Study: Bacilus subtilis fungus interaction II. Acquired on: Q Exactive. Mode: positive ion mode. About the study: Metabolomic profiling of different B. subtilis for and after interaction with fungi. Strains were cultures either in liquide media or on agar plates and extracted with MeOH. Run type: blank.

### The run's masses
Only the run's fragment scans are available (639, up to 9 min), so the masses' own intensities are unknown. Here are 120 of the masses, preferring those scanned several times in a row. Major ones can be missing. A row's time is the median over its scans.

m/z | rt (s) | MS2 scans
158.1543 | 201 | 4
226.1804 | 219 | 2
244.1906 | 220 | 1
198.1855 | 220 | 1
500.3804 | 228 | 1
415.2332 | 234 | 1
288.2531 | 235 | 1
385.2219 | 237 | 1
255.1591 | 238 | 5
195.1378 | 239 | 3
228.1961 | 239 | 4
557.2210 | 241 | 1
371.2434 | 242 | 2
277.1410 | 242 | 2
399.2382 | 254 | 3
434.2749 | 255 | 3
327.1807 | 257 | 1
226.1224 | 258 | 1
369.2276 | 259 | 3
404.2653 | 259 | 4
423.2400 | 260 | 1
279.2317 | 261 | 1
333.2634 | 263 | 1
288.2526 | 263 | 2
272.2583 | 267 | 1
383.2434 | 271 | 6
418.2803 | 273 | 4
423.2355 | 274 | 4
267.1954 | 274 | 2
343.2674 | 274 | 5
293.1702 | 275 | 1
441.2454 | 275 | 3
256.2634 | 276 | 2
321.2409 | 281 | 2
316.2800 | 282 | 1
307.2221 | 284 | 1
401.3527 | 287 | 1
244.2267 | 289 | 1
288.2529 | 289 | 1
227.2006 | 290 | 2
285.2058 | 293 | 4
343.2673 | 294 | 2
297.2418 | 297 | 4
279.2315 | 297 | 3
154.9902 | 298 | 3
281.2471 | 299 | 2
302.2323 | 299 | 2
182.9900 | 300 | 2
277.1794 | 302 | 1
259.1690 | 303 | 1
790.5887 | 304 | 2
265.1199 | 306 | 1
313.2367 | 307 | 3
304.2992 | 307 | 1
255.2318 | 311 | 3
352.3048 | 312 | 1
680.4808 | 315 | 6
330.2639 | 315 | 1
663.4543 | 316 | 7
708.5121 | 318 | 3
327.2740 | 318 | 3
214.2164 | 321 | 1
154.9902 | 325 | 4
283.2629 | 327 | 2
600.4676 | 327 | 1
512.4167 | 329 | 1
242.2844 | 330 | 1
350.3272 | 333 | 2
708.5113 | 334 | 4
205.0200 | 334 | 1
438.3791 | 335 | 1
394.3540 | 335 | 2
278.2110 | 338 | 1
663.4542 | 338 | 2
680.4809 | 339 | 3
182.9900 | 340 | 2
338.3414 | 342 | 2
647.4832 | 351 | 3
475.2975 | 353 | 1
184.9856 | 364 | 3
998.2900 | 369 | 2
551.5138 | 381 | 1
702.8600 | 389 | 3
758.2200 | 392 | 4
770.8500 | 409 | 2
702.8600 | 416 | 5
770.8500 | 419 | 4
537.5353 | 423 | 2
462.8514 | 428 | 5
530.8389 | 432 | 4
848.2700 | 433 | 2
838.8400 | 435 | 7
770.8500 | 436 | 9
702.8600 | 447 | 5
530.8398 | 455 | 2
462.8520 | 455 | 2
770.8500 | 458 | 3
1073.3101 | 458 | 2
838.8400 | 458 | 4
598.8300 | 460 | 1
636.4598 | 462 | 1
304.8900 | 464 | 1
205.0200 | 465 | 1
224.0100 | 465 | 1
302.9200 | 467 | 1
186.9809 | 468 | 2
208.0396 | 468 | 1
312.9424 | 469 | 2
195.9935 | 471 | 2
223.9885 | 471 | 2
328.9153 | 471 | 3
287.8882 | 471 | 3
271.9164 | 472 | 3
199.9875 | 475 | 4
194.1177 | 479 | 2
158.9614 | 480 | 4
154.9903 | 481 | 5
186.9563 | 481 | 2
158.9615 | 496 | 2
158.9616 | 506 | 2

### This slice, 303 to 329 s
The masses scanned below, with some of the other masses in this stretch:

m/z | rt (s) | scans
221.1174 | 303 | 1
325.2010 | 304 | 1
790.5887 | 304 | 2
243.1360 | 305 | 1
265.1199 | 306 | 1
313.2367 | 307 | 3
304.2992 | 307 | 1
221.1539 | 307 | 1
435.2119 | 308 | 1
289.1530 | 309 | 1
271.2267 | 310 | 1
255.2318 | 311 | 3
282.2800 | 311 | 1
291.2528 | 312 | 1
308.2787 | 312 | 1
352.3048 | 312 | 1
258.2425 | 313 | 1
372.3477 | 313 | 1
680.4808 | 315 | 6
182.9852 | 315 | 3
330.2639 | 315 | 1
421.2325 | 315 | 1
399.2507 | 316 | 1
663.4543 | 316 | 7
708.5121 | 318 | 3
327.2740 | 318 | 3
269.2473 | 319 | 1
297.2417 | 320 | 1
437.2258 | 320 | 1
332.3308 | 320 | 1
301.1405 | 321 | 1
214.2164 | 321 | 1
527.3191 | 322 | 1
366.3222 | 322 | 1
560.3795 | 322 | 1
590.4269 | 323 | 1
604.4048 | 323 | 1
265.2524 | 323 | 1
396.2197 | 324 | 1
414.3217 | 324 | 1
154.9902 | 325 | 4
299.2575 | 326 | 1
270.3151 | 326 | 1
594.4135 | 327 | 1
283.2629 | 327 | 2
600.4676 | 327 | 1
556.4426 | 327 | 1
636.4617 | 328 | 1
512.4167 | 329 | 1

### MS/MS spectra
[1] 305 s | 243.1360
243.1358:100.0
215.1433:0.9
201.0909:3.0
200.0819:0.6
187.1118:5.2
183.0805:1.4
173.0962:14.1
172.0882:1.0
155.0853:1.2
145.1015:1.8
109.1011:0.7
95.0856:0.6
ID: Low-mass fragments fit 155.0853 C12H11+, 145.1015 C11H13+, 109.1011 C8H13+. Ranked ion formulas (unconfirmed): C14H20NaO2+, score 0.10.

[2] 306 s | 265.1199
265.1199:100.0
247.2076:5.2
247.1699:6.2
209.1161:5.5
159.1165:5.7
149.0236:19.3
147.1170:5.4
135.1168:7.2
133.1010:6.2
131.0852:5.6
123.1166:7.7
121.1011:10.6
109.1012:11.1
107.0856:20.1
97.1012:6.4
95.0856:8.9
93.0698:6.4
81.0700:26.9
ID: The ion is C16H18NaO2+. Another ion of the same compound would help confirm this. (p = 0.97)

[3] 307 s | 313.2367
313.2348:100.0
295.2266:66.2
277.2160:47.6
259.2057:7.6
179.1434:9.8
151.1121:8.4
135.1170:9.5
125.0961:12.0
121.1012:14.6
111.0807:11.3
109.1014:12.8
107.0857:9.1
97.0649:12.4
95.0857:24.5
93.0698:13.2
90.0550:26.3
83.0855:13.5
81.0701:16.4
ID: Precursor loses H2O to 295.2266, 2 H2O to 277.2160, 3 H2O to 259.2057. Low-mass fragments fit 121.1012 C9H13+, 95.0857 C7H11+, 90.0550 C3H8NO2+, 83.0855 C6H11+, 81.0701 C6H9+.

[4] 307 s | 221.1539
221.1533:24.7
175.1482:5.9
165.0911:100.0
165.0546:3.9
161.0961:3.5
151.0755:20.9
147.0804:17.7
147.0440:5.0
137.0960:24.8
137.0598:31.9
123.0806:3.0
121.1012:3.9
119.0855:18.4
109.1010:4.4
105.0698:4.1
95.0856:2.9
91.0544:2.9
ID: Fragments: 165.0911 C10H13O2+, 137.0960 C9H13O+, 137.0598 C8H9O2+. The ion is C14H21O2+. (p = 1.00)

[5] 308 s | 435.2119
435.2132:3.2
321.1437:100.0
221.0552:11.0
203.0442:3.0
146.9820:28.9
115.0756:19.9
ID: Peaks explained: 321.1437 C12H27NaO6P+, 146.9820 C2H5NaO4P+, 115.0756 C6H11O2+. C18H37NaO8P+; most likely C18H37O8P as [M+Na]+. No structure assigned. (p = 0.98). Likely class: Organic phosphoric acids and derivatives.
Ranked candidates for C18H37O8P [M+Na]+:
0.11 bis(2-butoxyethyl) 2-(4-oxobutoxy)ethyl phosphate, CCCCOCCOP(=O)(OCCOCCCC)OCCOCCCC=O
0.08 CCCCOCCOP(=O)(OCCOCCCC)OCCOC(=O)CCC (in silico)
0.03 CCCCOCCOP(=O)(OCCOCCCC)OCCOC(=O)C(C)C (in silico)
0.78 none of these

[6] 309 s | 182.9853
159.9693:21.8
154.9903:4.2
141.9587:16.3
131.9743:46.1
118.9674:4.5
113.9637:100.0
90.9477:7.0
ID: Reads as inorganic or metal-containing ion. (p = 0.80)

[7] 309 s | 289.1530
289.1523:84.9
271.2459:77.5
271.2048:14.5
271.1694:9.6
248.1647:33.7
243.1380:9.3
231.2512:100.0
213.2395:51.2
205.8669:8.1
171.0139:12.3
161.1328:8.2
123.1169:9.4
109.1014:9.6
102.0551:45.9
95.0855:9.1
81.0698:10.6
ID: Low-mass fragments fit 123.1169 C9H15+, 109.1014 C8H13+, 102.0551 C4H8NO2+, 95.0855 C7H11+, 81.0698 C6H9+.

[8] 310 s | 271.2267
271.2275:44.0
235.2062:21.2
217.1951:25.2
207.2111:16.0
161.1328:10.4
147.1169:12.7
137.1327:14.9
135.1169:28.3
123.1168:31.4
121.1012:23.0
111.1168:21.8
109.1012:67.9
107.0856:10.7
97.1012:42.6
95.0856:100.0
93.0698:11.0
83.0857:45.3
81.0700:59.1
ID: Fragments: 109.1012 C8H13+, 95.0856 C7H11+. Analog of 12-Hydroxy lauric acid (O=C(O)CCCCCCCCCCCO); mass difference +54.0470, +C4H6. 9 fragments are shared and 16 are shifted. Likely C16H30O3, observed as [M+H]+. The link is tentative.

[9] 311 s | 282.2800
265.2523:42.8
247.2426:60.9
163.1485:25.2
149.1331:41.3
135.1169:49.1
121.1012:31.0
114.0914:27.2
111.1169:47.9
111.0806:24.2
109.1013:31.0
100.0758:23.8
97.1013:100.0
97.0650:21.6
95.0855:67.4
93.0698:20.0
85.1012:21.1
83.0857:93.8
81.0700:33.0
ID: Assigned ions: 247.2426 C18H31+, 97.1013 C7H13+, 95.0855 C7H11+, 83.0857 C6H11+. The ion is C18H36NO+. (p = 1.00) Likely class: Fatty Acyls. Possibly formed in the source.

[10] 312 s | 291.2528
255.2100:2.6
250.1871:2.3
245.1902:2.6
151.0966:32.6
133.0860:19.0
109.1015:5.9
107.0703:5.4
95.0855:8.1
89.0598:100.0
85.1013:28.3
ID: Peaks explained: 151.0966 C6H15O4+, 109.1015 C8H13+, 107.0703 C4H11O3+, 95.0855 C7H11+, 85.1013 C6H13+. C16H35O4+; most likely C16H34O4 as [M+H]+. No structure assigned. (p = 0.98) Likely class: Organooxygen compounds.

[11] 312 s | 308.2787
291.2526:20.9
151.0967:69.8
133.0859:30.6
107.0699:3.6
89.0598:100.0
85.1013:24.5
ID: Comes out with scan 10, and together they fit one molecule, C16H34O4, as [M+H]+ there and [M+NH4]+ here. Precursor loses NH3 to 291.2526. Fragment formulas: 291.2526 C16H35O4+, 151.0967 C6H15O4+, 85.1013 C6H13+. [M+NH4]+ of C16H34O4; a weak lead is 2-[2-(2-decoxyethoxy)ethoxy]ethanol, CCCCCCCCCCOCCOCCOCCO or something close to it. (p = 0.56) Likely class: Organooxygen compounds.

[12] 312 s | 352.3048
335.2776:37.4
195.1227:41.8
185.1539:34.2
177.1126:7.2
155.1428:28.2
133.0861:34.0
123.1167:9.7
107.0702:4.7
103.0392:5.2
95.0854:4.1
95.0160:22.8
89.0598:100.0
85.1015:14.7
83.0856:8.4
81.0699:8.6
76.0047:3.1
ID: Fragment formulas: 335.2776 C18H39O5+, 195.1227 C8H19O5+. C18H42NO5+; most likely C18H38O5 as [M+NH4]+. No structure assigned. (p = 0.94).
Ranked candidates for C18H38O5 [M+NH4]+:
0.37 2-[2-[2-(2-decoxyethoxy)ethoxy]ethoxy]ethanol, CCCCCCCCCCOCCOCCOCCOCCO
0.05 2-[2-[2-[2-(8-methylnonoxy)ethoxy]ethoxy]ethoxy]ethanol, CC(C)CCCCCCCOCCOCCOCCOCCO
0.58 none of these

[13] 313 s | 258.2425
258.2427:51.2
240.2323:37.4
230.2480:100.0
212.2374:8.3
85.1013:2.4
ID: Peaks explained: 240.2323 C15H30NO+, 230.2480 C14H32NO+, 212.2374 C14H30N+. C15H32NO2+; most likely C15H31NO2 as [M+H]+. No structure assigned. (p = 0.94)

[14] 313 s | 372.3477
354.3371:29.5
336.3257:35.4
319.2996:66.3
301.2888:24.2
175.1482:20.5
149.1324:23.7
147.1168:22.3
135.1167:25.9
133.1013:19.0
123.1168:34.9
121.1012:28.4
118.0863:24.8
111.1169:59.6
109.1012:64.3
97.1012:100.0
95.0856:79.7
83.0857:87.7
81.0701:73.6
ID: The ion is C22H46NO3+. (p = 1.00)

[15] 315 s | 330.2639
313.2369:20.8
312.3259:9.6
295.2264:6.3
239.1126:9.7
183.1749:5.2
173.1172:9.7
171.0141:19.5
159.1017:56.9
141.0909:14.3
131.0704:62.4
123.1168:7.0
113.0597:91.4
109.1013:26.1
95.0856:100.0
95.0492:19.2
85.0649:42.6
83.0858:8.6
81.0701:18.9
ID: Assigned ions: 113.0597 C6H9O2+, 95.0856 C7H11+. The ion is C18H36NO4+. (p = 1.00)

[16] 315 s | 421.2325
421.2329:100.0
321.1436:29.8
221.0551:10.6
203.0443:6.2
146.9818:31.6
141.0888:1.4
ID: C18H39NaO7P+; most likely C18H39O7P as [M+Na]+. No structure assigned. (p = 1.00).
Ranked candidates for C18H39O7P [M+Na]+:
0.17 Tri(butoxyethyl)phosphate, CCCCOCCOP(=O)(OCCOCCCC)OCCOCCCC
0.83 none of these

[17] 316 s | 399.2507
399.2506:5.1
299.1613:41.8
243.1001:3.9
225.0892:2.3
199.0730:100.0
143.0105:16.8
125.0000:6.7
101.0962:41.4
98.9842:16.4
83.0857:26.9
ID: Elutes with scan 16, and together they fit one molecule, C18H39O7P, as [M+Na]+ there and [M+H]+ here. Fragment formulas: 299.1613 C12H28O6P+, 199.0730 C6H16O5P+. Neutral formula C18H39O7P ([M+H]+); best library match Tri(butoxyethyl)phosphate, SMILES CCCCOCCOP(=O)(OCCOCCCC)OCCOCCCC. Isomers are not excluded.

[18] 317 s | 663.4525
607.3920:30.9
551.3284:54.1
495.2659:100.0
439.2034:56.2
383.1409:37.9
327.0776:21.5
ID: Fragment formulas: 551.3284 C34H48O4P+, 495.2659 C30H40O4P+, 439.2034 C26H32O4P+, 383.1409 C22H24O4P+. [M+H]+ of Tris(2,4-di-tert-butylphenyl)phosphate (C42H63O4P); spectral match. CC(C)(C)c1ccc(OP(=O)(Oc2ccc(C(C)(C)C)cc2C(C)(C)C)Oc2ccc(C(C)(C)C)cc2C(C)(C)C)c(C(C)(C)C)c1 Regioisomers cannot be ruled out by MS2.

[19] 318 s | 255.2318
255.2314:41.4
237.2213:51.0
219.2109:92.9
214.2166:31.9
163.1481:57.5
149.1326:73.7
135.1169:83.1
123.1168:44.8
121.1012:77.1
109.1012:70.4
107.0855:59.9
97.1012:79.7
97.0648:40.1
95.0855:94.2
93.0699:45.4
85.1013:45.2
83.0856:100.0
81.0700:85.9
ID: Peaks explained: 219.2109 C16H27+, 95.0855 C7H11+, 83.0856 C6H11+, 81.0700 C6H9+. The ion is C16H31O2+. (p = 1.00) Likely class: Fatty Acyls.

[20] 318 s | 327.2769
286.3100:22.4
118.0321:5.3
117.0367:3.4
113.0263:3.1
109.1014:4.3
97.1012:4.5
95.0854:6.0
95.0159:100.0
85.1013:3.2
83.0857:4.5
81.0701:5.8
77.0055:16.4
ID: Low-mass fragments fit 95.0854 C7H11+, 81.0701 C6H9+.

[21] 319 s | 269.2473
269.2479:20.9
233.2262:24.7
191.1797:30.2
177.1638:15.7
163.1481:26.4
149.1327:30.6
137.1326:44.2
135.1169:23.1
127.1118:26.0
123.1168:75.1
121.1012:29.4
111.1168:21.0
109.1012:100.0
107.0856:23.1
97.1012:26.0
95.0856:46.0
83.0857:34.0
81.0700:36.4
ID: Peaks explained: 137.1326 C10H17+, 123.1168 C9H15+, 109.1012 C8H13+, 95.0856 C7H11+, 83.0857 C6H11+, 81.0700 C6H9+. C17H33O2+; most likely C17H32O2 as [M+H]+. No structure assigned. (p = 0.83)

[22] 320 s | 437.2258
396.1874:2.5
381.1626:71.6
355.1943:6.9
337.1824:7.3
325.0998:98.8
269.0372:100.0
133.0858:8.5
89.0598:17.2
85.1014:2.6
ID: Precursor loses C4H8 to 381.1626. Low-mass fragments fit 89.0598 C4H9O2+. Possible markers: 89.0598 (polyethylene glycol unit).

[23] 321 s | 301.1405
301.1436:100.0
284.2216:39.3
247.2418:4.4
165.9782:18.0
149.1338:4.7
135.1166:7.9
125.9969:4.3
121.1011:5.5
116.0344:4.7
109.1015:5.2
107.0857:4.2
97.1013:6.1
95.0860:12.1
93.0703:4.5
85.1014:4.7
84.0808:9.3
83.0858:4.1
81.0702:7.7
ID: Low-mass fragments fit 135.1166 C10H15+, 97.1013 C7H13+, 95.0860 C7H11+, 84.0808 C5H10N+, 81.0702 C6H9+. Possible markers: 84.0808 (lysine or pipecolate immonium).

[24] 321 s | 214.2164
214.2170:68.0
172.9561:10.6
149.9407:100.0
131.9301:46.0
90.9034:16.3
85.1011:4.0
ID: Reads as inorganic or metal-containing ion. (p = 0.80)

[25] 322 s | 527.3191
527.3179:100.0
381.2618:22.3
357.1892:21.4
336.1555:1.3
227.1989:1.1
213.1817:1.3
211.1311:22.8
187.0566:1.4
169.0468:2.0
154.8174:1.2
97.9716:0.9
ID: Precursor loses C6H10O4 to 381.2618. Assigned ions: 211.1311 C10H20NaO3+, 169.0468 C6H10NaO4+. [M+Na]+ of C26H48O9; probably Rha-C10-C10, CCCCCCCC(CC(=O)O)OC(=O)CC(CCCCCCC)OC1OC(C)C(O)C(O)C1O or a near isomer. (p = 0.80)

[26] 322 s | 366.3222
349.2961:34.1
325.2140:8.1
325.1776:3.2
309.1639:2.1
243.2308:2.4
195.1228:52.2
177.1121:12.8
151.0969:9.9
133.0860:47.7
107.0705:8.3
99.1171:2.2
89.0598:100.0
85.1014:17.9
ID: Fragments: 349.2961 C19H41O5+, 195.1228 C8H19O5+, 151.0969 C6H15O4+, 85.1014 C6H13+. C19H44NO5+; most likely C19H40O5 as [M+NH4]+. No structure assigned. (p = 0.99). Likely class: Organooxygen compounds.
Ranked candidates for C19H40O5 [M+NH4]+:
0.49 2-[2-[2-(2-undecoxyethoxy)ethoxy]ethoxy]ethanol, CCCCCCCCCCCOCCOCCOCCOCCO
0.51 none of these

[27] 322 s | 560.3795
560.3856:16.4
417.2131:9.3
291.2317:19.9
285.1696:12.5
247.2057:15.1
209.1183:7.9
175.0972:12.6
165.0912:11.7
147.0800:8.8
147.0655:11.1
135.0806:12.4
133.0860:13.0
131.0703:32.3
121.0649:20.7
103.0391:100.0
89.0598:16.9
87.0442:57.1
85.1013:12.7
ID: Peaks explained: 131.0703 C6H11O3+, 121.0649 C8H9O+, 103.0391 C4H7O3+, 87.0442 C4H7O2+. [M+NH4]+ of C29H50O9; a weak lead is CCCCCCCCCc1ccc(OCCOCCOCCOCCOCCOCCOCC(=O)O)cc1 or something close to it. (p = 0.52).
Ranked candidates for C29H50O9 [M+NH4]+:
0.36 CCCCCCCCCc1ccc(OCCOCCOCCOCCOCCOCCOCC(=O)O)cc1
0.08 CCC(C)CCC(CC)c1ccc(OCCOCCOCCOCCOCCOCCOCC(=O)O)cc1
0.56 none of these

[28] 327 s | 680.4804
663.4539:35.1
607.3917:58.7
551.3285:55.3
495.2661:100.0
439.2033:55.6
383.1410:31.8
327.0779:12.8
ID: Comes out with scan 18, and together they fit one molecule, C42H63O4P, as [M+H]+ there and [M+NH4]+ here. Precursor loses NH3 to 663.4539. Assigned product ions: 663.4539 C42H64O4P+, 607.3917 C38H56O4P+, 551.3285 C34H48O4P+, 495.2661 C30H40O4P+, 439.2033 C26H32O4P+, 383.1410 C22H24O4P+. [M+NH4]+ of C42H63O4P, probably Tris(2,4-di-tert-butylphenyl)phosphate, CC(C)(C)c1ccc(OP(=O)(Oc2ccc(C(C)(C)C)cc2C(C)(C)C)Oc2ccc(C(C)(C)C)cc2C(C)(C)C)c(C(C)(C)C)c1. (p = 0.76). Likely class: Organic phosphoric acids and derivatives.
Ranked candidates for C42H63O4P [M+NH4]+:
0.76 Tris(2,4-di-tert-butylphenyl)phosphate, CC(C)(C)c1ccc(OP(=O)(Oc2ccc(C(C)(C)C)cc2C(C)(C)C)Oc2ccc(C(C)(C)C)cc2C(C)(C)C)c(C(C)(C)C)c1
0.24 none of these

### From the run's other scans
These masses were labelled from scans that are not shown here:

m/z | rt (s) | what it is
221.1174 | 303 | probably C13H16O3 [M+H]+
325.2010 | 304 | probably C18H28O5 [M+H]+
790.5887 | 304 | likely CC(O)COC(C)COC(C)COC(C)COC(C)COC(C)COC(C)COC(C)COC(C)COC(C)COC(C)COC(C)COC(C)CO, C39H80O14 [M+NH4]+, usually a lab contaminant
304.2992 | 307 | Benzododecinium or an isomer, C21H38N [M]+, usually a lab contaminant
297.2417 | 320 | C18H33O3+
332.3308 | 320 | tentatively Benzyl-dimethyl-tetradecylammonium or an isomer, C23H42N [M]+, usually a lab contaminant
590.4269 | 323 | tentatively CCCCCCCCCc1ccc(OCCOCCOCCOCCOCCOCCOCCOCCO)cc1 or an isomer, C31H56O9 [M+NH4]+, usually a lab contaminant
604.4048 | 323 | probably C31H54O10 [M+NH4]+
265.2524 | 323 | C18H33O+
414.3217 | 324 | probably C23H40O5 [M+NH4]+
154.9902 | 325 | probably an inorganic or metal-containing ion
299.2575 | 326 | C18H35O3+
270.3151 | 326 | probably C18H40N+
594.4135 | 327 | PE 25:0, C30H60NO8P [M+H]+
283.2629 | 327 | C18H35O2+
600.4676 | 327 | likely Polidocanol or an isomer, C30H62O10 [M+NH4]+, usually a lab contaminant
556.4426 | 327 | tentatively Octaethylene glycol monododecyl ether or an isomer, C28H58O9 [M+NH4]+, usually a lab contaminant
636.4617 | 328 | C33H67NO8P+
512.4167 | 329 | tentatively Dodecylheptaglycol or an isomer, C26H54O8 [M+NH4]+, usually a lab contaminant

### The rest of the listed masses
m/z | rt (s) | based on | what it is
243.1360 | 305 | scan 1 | unknown
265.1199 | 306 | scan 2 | probably C16H18NaO2+
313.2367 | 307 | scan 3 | unknown
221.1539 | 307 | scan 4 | C14H21O2+
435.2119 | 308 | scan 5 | probably C18H37O8P [M+Na]+
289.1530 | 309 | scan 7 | unknown
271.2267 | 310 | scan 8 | probably C16H30O3 [M+H]+
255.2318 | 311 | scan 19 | C16H31O2+
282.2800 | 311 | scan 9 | C18H36NO+
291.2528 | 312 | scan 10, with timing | probably [M+H]+ of the molecule that gives 308.2787 (tentatively 2-[2-(2-decoxyethoxy)ethoxy]ethanol or an isomer), usually a lab contaminant
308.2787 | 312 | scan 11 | tentatively 2-[2-(2-decoxyethoxy)ethoxy]ethanol or an isomer, C16H34O4 [M+NH4]+, usually a lab contaminant
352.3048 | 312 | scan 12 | probably C18H38O5 [M+NH4]+
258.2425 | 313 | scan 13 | probably C15H31NO2 [M+H]+
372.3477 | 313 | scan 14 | C22H46NO3+
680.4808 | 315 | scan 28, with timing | probably [M+NH4]+ of the molecule that gives 663.4543 (putatively Tris(2,4-di-tert-butylphenyl)phosphate), usually a lab contaminant
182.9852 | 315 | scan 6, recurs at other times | probably an inorganic or metal-containing ion (perhaps background, or a peak's tail)
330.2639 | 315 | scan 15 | C18H36NO4+
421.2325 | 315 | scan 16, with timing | probably [M+Na]+ of the molecule that gives 399.2507 (putatively Tri(butoxyethyl)phosphate), usually a lab contaminant
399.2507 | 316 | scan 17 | putatively Tri(butoxyethyl)phosphate, C18H39O7P [M+H]+, usually a lab contaminant
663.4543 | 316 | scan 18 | putatively Tris(2,4-di-tert-butylphenyl)phosphate, C42H63O4P [M+H]+, usually a lab contaminant
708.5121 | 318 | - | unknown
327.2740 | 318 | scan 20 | unknown
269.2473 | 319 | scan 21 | probably C17H32O2 [M+H]+
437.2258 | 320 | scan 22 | unknown
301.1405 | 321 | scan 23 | unknown
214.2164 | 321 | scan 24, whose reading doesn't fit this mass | unknown
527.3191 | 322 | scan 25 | likely Rha-C10-C10 or an isomer, C26H48O9 [M+Na]+
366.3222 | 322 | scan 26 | probably C19H40O5 [M+NH4]+
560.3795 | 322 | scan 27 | tentatively CCCCCCCCCc1ccc(OCCOCCOCCOCCOCCOCCOCC(=O)O)cc1 or an isomer, C29H50O9 [M+NH4]+, usually a lab contaminant
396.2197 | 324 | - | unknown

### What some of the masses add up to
- At 312 s, 2 masses probably come from one molecule, tentatively 2-[2-(2-decoxyethoxy)ethoxy]ethanol or an isomer (C16H34O4), usually a lab contaminant: 308.2787 [M+NH4]+ and 291.2528 [M+H]+.
- At 316 s, 2 masses probably come from one molecule, putatively Tri(butoxyethyl)phosphate (C18H39O7P), usually a lab contaminant: 399.2507 [M+H]+ and 421.2325 [M+Na]+.
- At 316 s, 2 masses probably come from one molecule, putatively Tris(2,4-di-tert-butylphenyl)phosphate (C42H63O4P), usually a lab contaminant: 663.4543 [M+H]+ and 680.4808 [M+NH4]+.